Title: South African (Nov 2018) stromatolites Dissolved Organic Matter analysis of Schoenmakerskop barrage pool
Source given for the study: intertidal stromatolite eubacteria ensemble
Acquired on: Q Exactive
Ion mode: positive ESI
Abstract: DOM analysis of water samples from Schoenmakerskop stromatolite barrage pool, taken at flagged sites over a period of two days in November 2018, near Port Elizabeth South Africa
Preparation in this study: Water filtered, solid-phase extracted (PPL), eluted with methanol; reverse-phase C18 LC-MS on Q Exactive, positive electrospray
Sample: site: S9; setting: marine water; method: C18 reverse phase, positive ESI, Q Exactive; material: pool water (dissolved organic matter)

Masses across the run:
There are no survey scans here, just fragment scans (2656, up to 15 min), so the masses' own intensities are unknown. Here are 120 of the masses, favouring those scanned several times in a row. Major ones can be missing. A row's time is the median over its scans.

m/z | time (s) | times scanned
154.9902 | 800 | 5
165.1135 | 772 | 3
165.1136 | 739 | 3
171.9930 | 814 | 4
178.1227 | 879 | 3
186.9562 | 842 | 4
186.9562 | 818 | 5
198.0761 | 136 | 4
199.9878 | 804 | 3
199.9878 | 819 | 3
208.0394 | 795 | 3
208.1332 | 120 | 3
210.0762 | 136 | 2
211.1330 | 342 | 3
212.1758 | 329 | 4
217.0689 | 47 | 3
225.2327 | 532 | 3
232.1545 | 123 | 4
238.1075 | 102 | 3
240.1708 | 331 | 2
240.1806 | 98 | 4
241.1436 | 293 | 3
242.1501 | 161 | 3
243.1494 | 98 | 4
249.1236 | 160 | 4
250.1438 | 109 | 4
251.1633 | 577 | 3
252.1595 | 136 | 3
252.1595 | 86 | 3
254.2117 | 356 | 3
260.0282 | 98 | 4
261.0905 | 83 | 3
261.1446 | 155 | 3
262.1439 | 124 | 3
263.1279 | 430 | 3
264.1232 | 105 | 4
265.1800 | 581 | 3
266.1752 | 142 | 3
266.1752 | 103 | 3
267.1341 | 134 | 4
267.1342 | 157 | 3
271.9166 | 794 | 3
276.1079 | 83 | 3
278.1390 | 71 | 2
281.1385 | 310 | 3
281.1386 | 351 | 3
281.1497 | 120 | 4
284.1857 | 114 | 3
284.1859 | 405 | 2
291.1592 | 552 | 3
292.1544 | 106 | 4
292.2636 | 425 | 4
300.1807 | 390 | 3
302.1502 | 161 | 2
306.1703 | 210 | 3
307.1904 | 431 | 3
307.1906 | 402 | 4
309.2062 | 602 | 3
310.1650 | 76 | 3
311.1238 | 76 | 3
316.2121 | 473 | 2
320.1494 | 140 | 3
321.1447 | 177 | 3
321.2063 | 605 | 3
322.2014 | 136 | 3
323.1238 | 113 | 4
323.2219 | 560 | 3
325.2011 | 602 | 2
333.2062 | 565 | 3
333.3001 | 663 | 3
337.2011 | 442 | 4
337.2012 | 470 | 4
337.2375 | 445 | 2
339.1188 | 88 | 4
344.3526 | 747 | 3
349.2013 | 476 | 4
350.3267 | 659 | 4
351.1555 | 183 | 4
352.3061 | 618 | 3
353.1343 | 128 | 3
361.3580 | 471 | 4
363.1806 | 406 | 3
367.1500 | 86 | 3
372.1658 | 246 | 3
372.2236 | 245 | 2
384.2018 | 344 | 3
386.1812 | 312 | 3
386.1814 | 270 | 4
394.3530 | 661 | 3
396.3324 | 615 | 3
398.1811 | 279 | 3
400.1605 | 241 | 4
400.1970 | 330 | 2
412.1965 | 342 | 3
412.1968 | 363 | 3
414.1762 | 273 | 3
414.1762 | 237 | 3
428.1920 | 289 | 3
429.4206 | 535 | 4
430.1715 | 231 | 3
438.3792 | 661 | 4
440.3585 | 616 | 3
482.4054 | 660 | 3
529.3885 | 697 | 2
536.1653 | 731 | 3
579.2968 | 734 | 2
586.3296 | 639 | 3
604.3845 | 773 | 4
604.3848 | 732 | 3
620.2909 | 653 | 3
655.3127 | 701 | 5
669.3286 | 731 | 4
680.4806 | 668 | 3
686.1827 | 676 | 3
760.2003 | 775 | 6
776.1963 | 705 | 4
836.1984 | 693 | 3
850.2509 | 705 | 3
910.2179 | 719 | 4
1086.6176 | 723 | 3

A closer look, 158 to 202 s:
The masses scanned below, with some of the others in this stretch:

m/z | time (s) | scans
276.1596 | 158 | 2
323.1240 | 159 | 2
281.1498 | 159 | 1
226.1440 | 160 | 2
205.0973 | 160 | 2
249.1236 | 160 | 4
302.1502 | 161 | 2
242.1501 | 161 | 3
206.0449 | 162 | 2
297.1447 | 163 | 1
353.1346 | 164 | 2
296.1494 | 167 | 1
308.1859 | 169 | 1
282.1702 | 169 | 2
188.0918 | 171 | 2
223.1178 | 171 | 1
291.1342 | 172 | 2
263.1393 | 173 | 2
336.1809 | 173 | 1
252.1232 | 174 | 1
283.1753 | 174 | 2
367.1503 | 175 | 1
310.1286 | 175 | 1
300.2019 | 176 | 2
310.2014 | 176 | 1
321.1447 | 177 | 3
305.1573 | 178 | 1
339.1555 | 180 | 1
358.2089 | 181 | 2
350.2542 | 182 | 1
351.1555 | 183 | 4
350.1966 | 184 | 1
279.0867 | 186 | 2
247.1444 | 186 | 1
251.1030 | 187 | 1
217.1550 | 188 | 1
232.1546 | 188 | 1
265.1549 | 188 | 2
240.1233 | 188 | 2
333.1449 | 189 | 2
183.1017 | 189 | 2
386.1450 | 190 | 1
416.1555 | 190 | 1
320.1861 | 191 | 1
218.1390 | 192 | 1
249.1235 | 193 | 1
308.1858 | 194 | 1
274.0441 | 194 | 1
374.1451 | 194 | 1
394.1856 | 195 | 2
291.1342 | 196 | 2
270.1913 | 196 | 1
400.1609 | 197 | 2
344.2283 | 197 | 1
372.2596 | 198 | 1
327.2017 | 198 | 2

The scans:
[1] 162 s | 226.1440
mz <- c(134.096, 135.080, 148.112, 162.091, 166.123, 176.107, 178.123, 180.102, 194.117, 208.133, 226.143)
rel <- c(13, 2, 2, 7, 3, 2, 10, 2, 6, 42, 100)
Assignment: C12H20NO3+; most likely C12H19NO3 as [M+H]+. No structure assigned. Estimated probability 0.88.
Assigned peaks: 134.096 = C9H12N+; 135.080 = C9H11O+; 148.112 = C10H14N+; 162.091 = C10H12NO+; 166.123 = C10H16NO+; 176.107 = C11H14NO+; 178.123 = C11H16NO+; 180.102 = C10H14NO2+; 194.117 = C11H16NO2+; 208.133 = C12H18NO2+; 226.143 = C12H20NO3+ (precursor)

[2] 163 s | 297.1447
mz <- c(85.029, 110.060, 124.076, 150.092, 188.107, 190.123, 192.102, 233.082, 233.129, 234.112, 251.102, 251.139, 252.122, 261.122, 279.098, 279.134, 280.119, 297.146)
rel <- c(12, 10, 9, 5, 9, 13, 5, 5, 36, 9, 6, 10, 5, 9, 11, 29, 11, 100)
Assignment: The ion is C14H21N2O5+. Estimated probability 0.99.
Assigned peaks: 85.029 = C4H5O2+; 110.060 = C6H8NO+; 124.076 = C7H10NO+; 150.092 = C9H12NO+; 188.107 = C12H14NO+; 190.123 = C12H16NO+; 192.102 = C11H14NO2+; 233.082 = C13H13O4+; 233.129 = C13H17N2O2+; 234.112 = C13H16NO3+; 251.102 = C12H15N2O4+; 251.139 = C13H19N2O3+; 261.122 = C14H17N2O3+; 279.134 = C14H19N2O4+; 280.119 = C14H18NO5+; 297.146 = C14H21N2O5+ (precursor)

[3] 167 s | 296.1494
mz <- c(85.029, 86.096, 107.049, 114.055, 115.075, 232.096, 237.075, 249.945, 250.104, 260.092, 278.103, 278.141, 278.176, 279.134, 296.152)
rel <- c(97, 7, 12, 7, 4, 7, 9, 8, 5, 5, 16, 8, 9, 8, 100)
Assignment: The ion is C15H22NO5+. Estimated probability 1.00.
Assigned peaks: 85.029 = C4H5O2+; 86.096 = C5H12N+; 107.049 = C7H7O+; 114.055 = C5H8NO2+; 115.075 = C6H11O2+; 232.096 = C13H14NO3+; 237.075 = C12H13O5+; 296.152 = C15H22NO5+ (precursor)

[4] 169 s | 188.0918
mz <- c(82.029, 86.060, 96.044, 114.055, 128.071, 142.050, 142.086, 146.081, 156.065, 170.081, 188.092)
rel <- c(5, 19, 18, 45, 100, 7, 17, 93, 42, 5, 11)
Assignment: The ion is C8H14NO4+. Estimated probability 1.00.
Assigned peaks: 82.029 = C4H4NO+; 86.060 = C4H8NO+; 96.044 = C5H6NO+; 114.055 = C5H8NO2+; 128.071 = C6H10NO2+; 142.050 = C6H8NO3+; 142.086 = C7H12NO2+; 146.081 = C6H12NO3+; 156.065 = C7H10NO3+; 170.081 = C8H12NO3+; 188.092 = C8H14NO4+ (precursor)

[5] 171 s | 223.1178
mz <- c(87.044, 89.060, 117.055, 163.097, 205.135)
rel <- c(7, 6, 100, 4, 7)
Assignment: C9H19O6+; most likely C9H18O6 as [M+H]+. No structure assigned. Estimated probability 0.97.
Possible structures for C9H18O6 [M+H]+ (probability): methyl 2-[2-[2-(2-hydroxyethoxy)ethoxy]ethoxy]acetate, COC(=O)COCCOCCOCCO 0.22; 2-[2-(2-hydroxyethoxy)ethoxy]ethyl 2-methoxyacetate, COCC(=O)OCCOCCOCCO 0.12; other 0.66
Assigned peaks: 87.044 = C4H7O2+; 89.060 = C4H9O2+; 117.055 = C5H9O3+; 163.097 = C7H15O4+

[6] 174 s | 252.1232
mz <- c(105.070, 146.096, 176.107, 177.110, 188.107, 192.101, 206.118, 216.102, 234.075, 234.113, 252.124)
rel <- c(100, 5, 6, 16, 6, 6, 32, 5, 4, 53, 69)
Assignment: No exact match. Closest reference: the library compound, CC(O)C(NCCc1ccccc1)C(=O)O ([M+H]+ 224.1281), shifted by +27.9949 (+CO). (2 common, 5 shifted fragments) Ion C13H18NO4+, neutral C13H17NO4. Treat the relationship as a lead only.
Assigned peaks: 105.070 = C8H9+; 146.096 = C10H12N+; 188.107 = C12H14NO+; 192.101 = C11H14NO2+; 206.118 = C12H16NO2+; 216.102 = C13H14NO2+; 234.113 = C13H16NO3+; 252.124 = C13H18NO4+ (precursor)

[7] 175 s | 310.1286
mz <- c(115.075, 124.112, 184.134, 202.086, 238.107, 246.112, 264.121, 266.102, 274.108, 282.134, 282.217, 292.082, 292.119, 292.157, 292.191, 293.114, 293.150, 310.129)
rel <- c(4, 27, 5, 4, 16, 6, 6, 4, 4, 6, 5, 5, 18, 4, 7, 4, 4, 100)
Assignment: Tentative composition C15H20NO6+. Estimated probability 0.79.
Assigned peaks: 115.075 = C6H11O2+; 124.112 = C8H14N+; 202.086 = C12H12NO2+; 238.107 = C12H16NO4+; 246.112 = C14H16NO3+; 266.102 = C13H16NO5+; 274.108 = C15H16NO4+; 282.134 = C14H20NO5+; 292.119 = C15H18NO5+; 310.129 = C15H20NO6+ (precursor)

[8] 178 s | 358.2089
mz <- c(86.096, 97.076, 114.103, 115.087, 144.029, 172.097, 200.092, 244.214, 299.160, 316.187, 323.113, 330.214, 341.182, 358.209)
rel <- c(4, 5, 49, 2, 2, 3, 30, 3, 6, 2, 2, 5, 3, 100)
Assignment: Formula C15H27N5O5, ion [M+H]+. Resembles 3-[[(2S)-1-(4-carbamimidamidobutylamino)-4-methyl-1-oxopentan-2-yl]carbamoyl]oxirane-2-carboxylic acid (CC(C)CC(N=C(O)C1OC1C(=O)O)C(O)=NCCCCNC(=N)N) but not peak for peak; possibly an isomer.
Assigned peaks: 86.096 = C5H12N+; 97.076 = C5H9N2+; 114.103 = C5H12N3+; 115.087 = C5H11N2O+; 200.092 = C9H14NO4+; 244.214 = C11H26N5O+; 299.160 = C14H23N2O5+; 316.187 = C14H26N3O5+; 330.214 = C14H28N5O4+; 341.182 = C15H25N4O5+; 358.209 = C15H28N5O5+ (precursor)

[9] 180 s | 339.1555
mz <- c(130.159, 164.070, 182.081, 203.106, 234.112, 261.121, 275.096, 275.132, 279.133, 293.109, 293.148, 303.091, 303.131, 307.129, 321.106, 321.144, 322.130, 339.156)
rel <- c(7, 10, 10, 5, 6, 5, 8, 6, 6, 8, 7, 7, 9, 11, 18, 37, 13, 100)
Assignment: The ion is C16H23N2O6+. Estimated probability 0.94.
Possible structures for C16H22N2O6 [M+H]+ (probability): Pyriferine b, C=C1CCC(OC)C(=O)C1=C(O)C1(C)NC(=O)CCC(N)C(=O)O1 0.13; other 0.87
Assigned peaks: 164.070 = C9H10NO2+; 182.081 = C9H12NO3+; 203.106 = C13H15O2+; 234.112 = C13H16NO3+; 279.133 = C14H19N2O4+; 307.129 = C15H19N2O5+; 321.144 = C16H21N2O5+; 339.156 = C16H23N2O6+ (precursor)

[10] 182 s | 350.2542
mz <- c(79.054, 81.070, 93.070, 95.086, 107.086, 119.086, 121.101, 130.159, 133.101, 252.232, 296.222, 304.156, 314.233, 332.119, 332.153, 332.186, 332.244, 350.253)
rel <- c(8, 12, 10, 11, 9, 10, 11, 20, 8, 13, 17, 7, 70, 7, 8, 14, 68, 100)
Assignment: C17H36NO6+; most likely C17H35NO6 as [M+H]+. No structure assigned. Estimated probability 0.72.
Assigned peaks: 79.054 = C6H7+; 81.070 = C6H9+; 93.070 = C7H9+; 95.086 = C7H11+; 107.086 = C8H11+; 119.086 = C9H11+; 121.101 = C9H13+; 130.159 = C8H20N+; 133.101 = C10H13+; 252.232 = C16H30NO+; 296.222 = C17H30NO3+; 314.233 = C17H32NO4+; 332.244 = C17H34NO5+; 350.253 = C17H36NO6+ (precursor)

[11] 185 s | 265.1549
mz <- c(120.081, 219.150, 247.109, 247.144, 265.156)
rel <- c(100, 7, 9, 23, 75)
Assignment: C14H21N2O3+; most likely C14H20N2O3 as [M+H]+. No structure assigned. Estimated probability 0.98. Class: Carboxylic acids and derivatives.
Assigned peaks: 120.081 = C8H10N+; 219.150 = C13H19N2O+; 247.144 = C14H19N2O2+; 265.156 = C14H21N2O3+ (precursor)

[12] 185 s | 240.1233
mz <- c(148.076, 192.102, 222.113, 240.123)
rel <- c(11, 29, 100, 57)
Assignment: C12H18NO4+; most likely C12H17NO4 as [M+H]+. No structure assigned. Estimated probability 0.76.
Assigned peaks: 148.076 = C9H10NO+; 192.102 = C11H14NO2+; 222.113 = C12H16NO3+; 240.123 = C12H18NO4+ (precursor)

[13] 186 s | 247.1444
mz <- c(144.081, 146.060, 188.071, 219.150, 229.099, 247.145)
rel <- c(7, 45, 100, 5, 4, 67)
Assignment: The ion is C14H19N2O2+. Estimated probability 1.00.
Assigned peaks: 144.081 = C10H10N+; 146.060 = C9H8NO+; 188.071 = C11H10NO2+; 219.150 = C13H19N2O+; 247.145 = C14H19N2O2+ (precursor)

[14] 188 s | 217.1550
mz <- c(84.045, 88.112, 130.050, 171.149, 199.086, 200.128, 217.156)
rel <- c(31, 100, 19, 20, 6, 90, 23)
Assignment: Level 3: related to the [M+H]+ ion of Theanine, CCNC(=O)CCC(N)C(=O)O, with +C3H6 (+42.0470 Da). 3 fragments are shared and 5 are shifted. Formula C10H20N2O3, [M+H]+. The scaffold is a hypothesis.
Assigned peaks: 84.045 = C4H6NO+; 88.112 = C5H14N+; 130.050 = C5H8NO3+; 171.149 = C9H19N2O+; 200.128 = C10H18NO3+; 217.156 = C10H21N2O3+ (precursor)

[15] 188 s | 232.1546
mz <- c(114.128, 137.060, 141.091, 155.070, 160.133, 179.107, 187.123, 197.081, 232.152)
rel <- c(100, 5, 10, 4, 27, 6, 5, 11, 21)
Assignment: The ion is C11H22NO4+. Estimated probability 0.99. Class: Carboxylic acids and derivatives.
Assigned peaks: 114.128 = C7H16N+; 137.060 = C8H9O2+; 141.091 = C8H13O2+; 155.070 = C8H11O3+; 160.133 = C8H18NO2+; 179.107 = C11H15O2+; 232.152 = C11H22NO4+ (precursor)

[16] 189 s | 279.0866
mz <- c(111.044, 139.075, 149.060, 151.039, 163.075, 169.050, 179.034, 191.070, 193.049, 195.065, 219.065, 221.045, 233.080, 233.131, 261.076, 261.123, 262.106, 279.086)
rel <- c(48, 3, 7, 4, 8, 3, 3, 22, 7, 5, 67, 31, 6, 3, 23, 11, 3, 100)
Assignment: The ion is C14H15O6+. Estimated probability 1.00.
Assigned peaks: 111.044 = C6H7O2+; 139.075 = C8H11O2+; 149.060 = C9H9O2+; 151.039 = C8H7O3+; 163.075 = C10H11O2+; 169.050 = C8H9O4+; 179.034 = C9H7O4+; 191.070 = C11H11O3+; 193.049 = C10H9O4+; 195.065 = C10H11O4+; 219.065 = C12H11O4+; 221.045 = C11H9O5+; 261.076 = C14H13O5+; 279.086 = C14H15O6+ (precursor)

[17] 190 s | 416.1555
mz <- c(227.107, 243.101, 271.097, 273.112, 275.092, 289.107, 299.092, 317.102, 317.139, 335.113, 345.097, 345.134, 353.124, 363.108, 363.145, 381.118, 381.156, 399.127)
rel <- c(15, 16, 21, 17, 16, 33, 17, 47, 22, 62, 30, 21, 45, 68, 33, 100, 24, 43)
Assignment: The ion is C18H26NO10+. Estimated probability 1.00.
Assigned peaks: 227.107 = C15H15O2+; 243.101 = C15H15O3+; 271.097 = C16H15O4+; 273.112 = C16H17O4+; 275.092 = C15H15O5+; 289.107 = C16H17O5+; 299.092 = C17H15O5+; 317.102 = C17H17O6+; 335.113 = C17H19O7+; 345.097 = C18H17O7+; 353.124 = C17H21O8+; 363.108 = C18H19O8+; 381.118 = C18H21O9+; 399.127 = C18H23O10+

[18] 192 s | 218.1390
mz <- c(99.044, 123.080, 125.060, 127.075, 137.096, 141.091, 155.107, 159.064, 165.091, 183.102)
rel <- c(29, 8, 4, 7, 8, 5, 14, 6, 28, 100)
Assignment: C10H20NO4+; most likely C10H16O4 as [M+NH4]+. No structure assigned. Estimated probability 0.98.
Possible structures for C10H16O4 [M+NH4]+ (probability): 6,9-dioxo-decanoic acid, CC(=O)CCC(=O)CCCCC(=O)O 0.18; other 0.82
Assigned peaks: 99.044 = C5H7O2+; 123.080 = C8H11O+; 125.060 = C7H9O2+; 127.075 = C7H11O2+; 137.096 = C9H13O+; 141.091 = C8H13O2+; 155.107 = C9H15O2+; 165.091 = C10H13O2+; 183.102 = C10H15O3+

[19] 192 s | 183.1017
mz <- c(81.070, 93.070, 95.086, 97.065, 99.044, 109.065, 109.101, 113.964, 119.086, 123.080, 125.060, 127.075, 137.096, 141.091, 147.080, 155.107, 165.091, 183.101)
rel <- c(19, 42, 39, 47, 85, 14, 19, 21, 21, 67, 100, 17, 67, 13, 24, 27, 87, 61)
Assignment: Appears at about the same time as scan 18, and together they fit one molecule, C10H16O4, as [M+NH4]+ there and [M+H-H2O]+ here. That would make the ion C10H15O3+.
Assigned peaks: 81.070 = C6H9+; 93.070 = C7H9+; 95.086 = C7H11+; 97.065 = C6H9O+; 99.044 = C5H7O2+; 109.065 = C7H9O+; 109.101 = C8H13+; 119.086 = C9H11+; 123.080 = C8H11O+; 125.060 = C7H9O2+; 127.075 = C7H11O2+; 137.096 = C9H13O+; 141.091 = C8H13O2+; 147.080 = C10H11O+; 155.107 = C9H15O2+; 165.091 = C10H13O2+; 183.101 = C10H15O3+ (precursor)

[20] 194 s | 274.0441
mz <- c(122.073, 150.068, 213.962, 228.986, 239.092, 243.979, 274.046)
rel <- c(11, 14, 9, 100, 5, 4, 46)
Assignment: The ion is C11H17BrNO2+. Estimated probability 0.99.
Assigned peaks: 122.073 = C8H10O+•; 150.068 = C9H10O2+•; 228.986 = C9H10BrO2+; 274.046 = C11H17BrNO2+ (precursor)

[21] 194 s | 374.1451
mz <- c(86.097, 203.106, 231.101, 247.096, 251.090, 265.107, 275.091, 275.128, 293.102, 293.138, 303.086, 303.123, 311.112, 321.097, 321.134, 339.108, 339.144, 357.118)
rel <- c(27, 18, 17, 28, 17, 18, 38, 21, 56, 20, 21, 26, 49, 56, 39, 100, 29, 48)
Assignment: The ion is C16H24NO9+. Estimated probability 1.00.
Assigned peaks: 203.106 = C13H15O2+; 231.101 = C14H15O3+; 247.096 = C14H15O4+; 251.090 = C13H15O5+; 265.107 = C14H17O5+; 275.091 = C15H15O5+; 293.102 = C15H17O6+; 303.086 = C16H15O6+; 311.112 = C15H19O7+; 321.097 = C16H17O7+; 339.108 = C16H19O8+; 357.118 = C16H21O9+

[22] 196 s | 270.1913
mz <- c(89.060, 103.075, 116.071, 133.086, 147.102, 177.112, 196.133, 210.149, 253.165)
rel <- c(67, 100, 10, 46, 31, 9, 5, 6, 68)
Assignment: [M+NH4]+ of C11H24O6: 2,5,8,11,14-Pentaoxahexadecan-16-ol, COCCOCCOCCOCCOCCO. Estimated probability 0.94.
Possible structures for C11H24O6 [M+NH4]+ (probability): 2,5,8,11,14-Pentaoxahexadecan-16-ol, COCCOCCOCCOCCOCCO 0.94; other 0.06
Assigned peaks: 89.060 = C4H9O2+; 103.075 = C5H11O2+ (*CCOCCOC); 133.086 = C6H13O3+; 147.102 = C7H15O3+ (*CCOCCOCCOC); 177.112 = C8H17O4+; 253.165 = C11H25O6+

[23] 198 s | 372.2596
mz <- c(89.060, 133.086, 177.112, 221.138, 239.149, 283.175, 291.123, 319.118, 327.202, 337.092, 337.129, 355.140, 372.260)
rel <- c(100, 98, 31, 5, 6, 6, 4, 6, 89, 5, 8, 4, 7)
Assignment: C16H38NO8+; most likely C16H34O8 as [M+NH4]+. No structure assigned. Estimated probability 0.96.
Possible structures for C16H34O8 [M+NH4]+ (probability): CCOCCOCCOCCOCCOCCOCCOCCO 0.20; other 0.80
Assigned peaks: 89.060 = C4H9O2+; 133.086 = C6H13O3+; 177.112 = C8H17O4+; 239.149 = C10H23O6+; 283.175 = C12H27O7+; 327.202 = C14H31O8+; 372.260 = C16H38NO8+ (precursor)

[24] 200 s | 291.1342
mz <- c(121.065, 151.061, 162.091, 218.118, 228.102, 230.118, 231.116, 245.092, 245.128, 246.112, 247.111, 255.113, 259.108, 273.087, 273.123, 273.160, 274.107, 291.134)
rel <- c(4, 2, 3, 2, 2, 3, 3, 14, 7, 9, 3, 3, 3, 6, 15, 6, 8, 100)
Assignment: The ion is C15H19N2O4+. Estimated probability 0.99.
Assigned peaks: 121.065 = C8H9O+; 162.091 = C10H12NO+; 218.118 = C13H16NO2+; 228.102 = C14H14NO2+; 230.118 = C14H16NO2+; 245.092 = C13H13N2O3+; 245.128 = C14H17N2O2+; 246.112 = C14H16NO3+; 255.113 = C15H15N2O2+; 259.108 = C14H15N2O3+; 273.123 = C15H17N2O3+; 274.107 = C15H16NO4+; 291.134 = C15H19N2O4+ (precursor)

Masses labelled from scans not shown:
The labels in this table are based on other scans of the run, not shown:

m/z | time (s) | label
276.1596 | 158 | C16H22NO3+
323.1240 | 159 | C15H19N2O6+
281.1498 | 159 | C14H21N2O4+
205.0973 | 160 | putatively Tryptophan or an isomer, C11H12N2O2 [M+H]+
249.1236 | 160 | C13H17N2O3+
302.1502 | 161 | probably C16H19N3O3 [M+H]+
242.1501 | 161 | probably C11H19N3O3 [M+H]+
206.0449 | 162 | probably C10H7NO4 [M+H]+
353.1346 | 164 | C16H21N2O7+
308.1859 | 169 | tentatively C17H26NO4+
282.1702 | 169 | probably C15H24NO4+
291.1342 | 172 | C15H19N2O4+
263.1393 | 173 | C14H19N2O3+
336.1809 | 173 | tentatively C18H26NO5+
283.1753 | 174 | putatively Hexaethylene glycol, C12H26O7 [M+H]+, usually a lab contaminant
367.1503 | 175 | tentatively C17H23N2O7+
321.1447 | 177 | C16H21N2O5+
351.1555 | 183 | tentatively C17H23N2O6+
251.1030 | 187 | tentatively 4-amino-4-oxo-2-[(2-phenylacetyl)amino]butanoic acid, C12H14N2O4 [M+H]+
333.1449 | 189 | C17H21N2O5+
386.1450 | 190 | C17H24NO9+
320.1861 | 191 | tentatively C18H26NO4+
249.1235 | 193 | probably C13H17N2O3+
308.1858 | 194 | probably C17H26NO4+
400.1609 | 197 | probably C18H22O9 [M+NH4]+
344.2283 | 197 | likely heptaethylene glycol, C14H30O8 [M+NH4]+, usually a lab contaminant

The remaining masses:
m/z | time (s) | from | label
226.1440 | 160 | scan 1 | probably C12H19NO3 [M+H]+
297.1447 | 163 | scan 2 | C14H21N2O5+
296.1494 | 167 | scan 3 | C15H22NO5+
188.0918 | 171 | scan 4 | C8H14NO4+
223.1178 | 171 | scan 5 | probably C9H18O6 [M+H]+
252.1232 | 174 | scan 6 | probably C13H17NO4 [M+H]+
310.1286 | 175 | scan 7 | tentatively C15H20NO6+
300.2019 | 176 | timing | probably [M+NH4]+ of the molecule that gives 283.1753 (putatively Hexaethylene glycol), usually a lab contaminant
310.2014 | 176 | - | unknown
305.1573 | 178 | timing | probably [M+Na]+ of the molecule that gives 283.1753 (putatively Hexaethylene glycol), usually a lab contaminant
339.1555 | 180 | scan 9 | C16H23N2O6+
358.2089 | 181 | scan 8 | tentatively 3-[[(2S)-1-(4-carbamimidamidobutylamino)-4-methyl-1-oxopentan-2-yl]carbamoyl]oxirane-2-carboxylic acid or an isomer, C15H27N5O5 [M+H]+, usually a lab contaminant
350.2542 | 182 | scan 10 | probably C17H35NO6 [M+H]+
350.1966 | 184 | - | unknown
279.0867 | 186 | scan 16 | C14H15O6+
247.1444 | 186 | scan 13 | C14H19N2O2+
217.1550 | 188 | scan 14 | probably C10H20N2O3 [M+H]+
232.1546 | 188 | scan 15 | C11H22NO4+
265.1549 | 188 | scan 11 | probably C14H20N2O3 [M+H]+
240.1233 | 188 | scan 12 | probably C12H17NO4 [M+H]+
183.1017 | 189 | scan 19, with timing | probably [M+H-H2O]+ of the molecule that gives 218.1390 (C10H16O4)
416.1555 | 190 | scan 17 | C18H26NO10+
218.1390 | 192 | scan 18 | probably C10H16O4 [M+NH4]+
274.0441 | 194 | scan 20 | C11H17BrNO2+
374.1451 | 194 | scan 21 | C16H24NO9+
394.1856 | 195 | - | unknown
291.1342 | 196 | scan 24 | C15H19N2O4+
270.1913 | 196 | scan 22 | 2,5,8,11,14-Pentaoxahexadecan-16-ol, C11H24O6 [M+NH4]+, usually a lab contaminant
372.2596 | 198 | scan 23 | probably C16H34O8 [M+NH4]+, in a PEG-type series, so probably a contaminant
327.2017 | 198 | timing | probably [M+H]+ of the molecule that gives 344.2283 (likely heptaethylene glycol), usually a lab contaminant

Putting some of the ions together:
- At 174 s, 3 masses probably come from one molecule, putatively Hexaethylene glycol (C12H26O7), usually a lab contaminant: 283.1753 [M+H]+, 305.1573 [M+Na]+ and 300.2019 [M+NH4]+.
- At 192 s, 2 masses probably come from one molecule, C10H16O4: 218.1390 [M+NH4]+ and 183.1017 [M+H-H2O]+.
- At 197 s, 2 masses probably come from one molecule, likely heptaethylene glycol (C14H30O8), usually a lab contaminant: 344.2283 [M+NH4]+ and 327.2017 [M+H]+.